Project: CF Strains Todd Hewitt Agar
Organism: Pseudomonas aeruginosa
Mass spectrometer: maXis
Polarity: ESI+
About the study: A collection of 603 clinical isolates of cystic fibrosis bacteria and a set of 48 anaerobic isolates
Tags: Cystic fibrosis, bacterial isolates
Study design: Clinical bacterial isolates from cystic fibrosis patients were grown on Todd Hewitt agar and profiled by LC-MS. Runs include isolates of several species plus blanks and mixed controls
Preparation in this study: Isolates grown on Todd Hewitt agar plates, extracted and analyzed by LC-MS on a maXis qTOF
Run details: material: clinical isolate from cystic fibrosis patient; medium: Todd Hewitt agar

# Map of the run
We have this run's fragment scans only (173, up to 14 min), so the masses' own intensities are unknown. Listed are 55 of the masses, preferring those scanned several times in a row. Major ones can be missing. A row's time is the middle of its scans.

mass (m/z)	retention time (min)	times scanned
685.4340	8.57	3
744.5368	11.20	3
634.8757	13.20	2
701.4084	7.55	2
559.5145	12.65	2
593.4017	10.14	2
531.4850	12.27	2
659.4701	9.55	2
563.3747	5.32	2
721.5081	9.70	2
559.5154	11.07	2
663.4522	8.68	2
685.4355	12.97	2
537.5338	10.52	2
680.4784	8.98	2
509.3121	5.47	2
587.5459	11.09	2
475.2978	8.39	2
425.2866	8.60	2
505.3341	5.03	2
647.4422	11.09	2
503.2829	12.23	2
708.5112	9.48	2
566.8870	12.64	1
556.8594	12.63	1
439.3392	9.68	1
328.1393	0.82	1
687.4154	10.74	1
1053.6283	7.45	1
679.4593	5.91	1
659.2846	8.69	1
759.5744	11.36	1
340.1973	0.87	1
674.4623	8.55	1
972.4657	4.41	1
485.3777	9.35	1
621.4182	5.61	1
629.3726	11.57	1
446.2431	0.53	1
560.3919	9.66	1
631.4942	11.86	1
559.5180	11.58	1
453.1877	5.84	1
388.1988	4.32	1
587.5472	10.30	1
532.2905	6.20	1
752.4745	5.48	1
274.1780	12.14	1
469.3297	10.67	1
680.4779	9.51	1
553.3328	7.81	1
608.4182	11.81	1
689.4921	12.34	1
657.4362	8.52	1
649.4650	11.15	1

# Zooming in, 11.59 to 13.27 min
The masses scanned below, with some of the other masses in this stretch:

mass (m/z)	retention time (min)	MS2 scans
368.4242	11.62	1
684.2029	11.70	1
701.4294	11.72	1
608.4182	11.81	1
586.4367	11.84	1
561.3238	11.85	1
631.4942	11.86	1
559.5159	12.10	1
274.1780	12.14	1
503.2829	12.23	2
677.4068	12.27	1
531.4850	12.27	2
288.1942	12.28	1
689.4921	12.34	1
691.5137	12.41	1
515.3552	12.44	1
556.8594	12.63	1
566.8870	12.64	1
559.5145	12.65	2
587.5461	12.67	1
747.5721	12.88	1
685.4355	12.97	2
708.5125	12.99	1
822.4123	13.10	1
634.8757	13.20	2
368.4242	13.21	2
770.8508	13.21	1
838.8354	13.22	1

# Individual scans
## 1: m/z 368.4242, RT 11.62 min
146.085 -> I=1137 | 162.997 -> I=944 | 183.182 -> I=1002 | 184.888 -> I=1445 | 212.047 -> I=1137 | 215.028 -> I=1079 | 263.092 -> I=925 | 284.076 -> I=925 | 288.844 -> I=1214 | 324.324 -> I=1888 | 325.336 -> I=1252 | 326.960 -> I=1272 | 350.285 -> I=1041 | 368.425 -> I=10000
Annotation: Ion formula C25H54N+; adduct and structure open. A better scan would help confirm this. Some main peaks are unassigned, so the spectrum may be mixed.

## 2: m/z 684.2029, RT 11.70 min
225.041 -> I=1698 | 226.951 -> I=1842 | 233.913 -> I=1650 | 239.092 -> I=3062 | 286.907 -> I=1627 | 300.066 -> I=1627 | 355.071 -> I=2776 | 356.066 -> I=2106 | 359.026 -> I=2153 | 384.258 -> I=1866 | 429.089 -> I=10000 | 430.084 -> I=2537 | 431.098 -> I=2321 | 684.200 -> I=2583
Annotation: Reads as siloxane background ion. A better scan would help confirm this.

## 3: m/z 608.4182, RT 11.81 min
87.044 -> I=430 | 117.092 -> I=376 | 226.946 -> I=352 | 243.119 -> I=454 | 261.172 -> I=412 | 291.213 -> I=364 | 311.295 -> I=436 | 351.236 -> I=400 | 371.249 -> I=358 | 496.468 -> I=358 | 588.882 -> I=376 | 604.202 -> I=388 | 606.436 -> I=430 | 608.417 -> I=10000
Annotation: Ion formula probably C36H60NNaO3P+. Another ion of the same compound would help confirm this.

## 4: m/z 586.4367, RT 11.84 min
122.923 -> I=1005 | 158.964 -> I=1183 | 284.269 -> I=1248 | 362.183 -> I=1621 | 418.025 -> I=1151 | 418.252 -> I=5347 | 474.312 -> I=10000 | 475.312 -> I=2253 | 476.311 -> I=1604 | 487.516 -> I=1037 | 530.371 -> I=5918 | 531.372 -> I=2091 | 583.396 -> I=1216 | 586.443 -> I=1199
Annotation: Ion formula probably C38H56N3O2+.
Peaks:
  284.269 = C16H34N3O+
  362.183 = C22H24N3O2+
  474.312 = C30H40N3O2+
  530.371 = C34H48N3O2+ (C4H8 lost)

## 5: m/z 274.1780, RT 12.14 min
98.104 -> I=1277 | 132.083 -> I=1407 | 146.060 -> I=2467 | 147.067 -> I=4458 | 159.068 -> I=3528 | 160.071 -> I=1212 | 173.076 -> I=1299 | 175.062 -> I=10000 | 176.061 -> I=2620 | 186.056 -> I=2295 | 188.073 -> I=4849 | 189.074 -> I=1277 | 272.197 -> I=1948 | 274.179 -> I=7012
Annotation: Ion formula probably C17H24NO2+.

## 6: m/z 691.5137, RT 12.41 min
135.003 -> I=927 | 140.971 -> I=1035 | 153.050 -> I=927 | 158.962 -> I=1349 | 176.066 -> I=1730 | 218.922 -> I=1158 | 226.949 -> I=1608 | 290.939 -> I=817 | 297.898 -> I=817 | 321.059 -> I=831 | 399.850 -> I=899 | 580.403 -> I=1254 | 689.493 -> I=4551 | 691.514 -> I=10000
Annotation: Ion formula probably C39H72NaO8+. Another ion of the same compound would help confirm this.

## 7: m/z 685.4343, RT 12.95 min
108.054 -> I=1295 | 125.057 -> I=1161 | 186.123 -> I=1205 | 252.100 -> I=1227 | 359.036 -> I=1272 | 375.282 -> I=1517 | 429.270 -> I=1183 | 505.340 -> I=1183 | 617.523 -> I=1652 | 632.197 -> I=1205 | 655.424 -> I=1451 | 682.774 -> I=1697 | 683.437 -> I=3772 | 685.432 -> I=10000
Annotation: Ion formula C42H63NaO4P+; adduct and structure open. Another ion of the same compound would help confirm this.

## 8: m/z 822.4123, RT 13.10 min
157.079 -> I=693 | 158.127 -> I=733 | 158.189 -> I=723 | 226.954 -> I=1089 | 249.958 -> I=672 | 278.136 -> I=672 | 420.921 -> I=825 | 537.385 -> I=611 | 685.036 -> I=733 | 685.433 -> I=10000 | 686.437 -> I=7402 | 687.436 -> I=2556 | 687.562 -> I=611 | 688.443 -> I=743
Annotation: Fragments with one fitting formula: 158.189 C10H24N+, 158.127 C7H16N3O+. No confident formula. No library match.

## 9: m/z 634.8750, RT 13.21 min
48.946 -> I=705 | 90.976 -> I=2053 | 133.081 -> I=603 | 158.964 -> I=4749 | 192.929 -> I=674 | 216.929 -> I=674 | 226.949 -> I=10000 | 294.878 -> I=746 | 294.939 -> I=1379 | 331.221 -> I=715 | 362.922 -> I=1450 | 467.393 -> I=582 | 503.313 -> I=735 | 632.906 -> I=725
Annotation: Reads as salt cluster ion.

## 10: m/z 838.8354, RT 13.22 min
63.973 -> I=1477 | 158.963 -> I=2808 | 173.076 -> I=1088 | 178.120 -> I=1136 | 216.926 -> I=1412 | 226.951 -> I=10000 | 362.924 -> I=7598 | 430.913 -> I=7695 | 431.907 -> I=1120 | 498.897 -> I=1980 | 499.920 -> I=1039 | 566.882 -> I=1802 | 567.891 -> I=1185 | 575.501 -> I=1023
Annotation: Reads as salt cluster ion. A better scan would help confirm this.

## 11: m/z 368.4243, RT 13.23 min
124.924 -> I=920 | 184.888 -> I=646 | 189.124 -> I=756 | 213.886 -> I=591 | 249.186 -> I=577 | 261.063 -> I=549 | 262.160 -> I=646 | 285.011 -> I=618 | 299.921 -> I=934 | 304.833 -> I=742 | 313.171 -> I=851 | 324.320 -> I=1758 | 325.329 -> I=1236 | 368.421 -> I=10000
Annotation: Ion formula probably C25H54N+. A better scan would help confirm this.

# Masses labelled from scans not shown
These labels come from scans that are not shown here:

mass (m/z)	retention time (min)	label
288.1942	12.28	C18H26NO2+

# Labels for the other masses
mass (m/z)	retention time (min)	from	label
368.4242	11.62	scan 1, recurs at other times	probably C25H54N+ (the spectrum may be mixed) (perhaps background, or a peak's tail)
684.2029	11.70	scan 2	probably a siloxane background ion
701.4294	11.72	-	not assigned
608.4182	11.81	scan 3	tentatively C36H60NNaO3P+
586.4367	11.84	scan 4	tentatively C38H56N3O2+
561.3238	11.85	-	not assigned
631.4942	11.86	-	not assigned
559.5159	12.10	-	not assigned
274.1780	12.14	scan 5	tentatively C17H24NO2+
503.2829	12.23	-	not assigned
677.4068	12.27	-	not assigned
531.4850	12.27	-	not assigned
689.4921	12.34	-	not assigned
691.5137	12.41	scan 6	tentatively C39H72NaO8+
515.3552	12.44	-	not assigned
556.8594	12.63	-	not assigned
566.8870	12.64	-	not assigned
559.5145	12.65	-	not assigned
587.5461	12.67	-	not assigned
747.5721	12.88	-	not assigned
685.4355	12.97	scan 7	probably C42H63NaO4P+
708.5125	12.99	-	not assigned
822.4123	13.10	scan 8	not assigned
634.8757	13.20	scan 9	probably a salt cluster ion
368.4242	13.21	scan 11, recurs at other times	tentatively C25H54N+ (perhaps background, or a peak's tail)
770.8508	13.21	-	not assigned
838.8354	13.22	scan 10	probably a salt cluster ion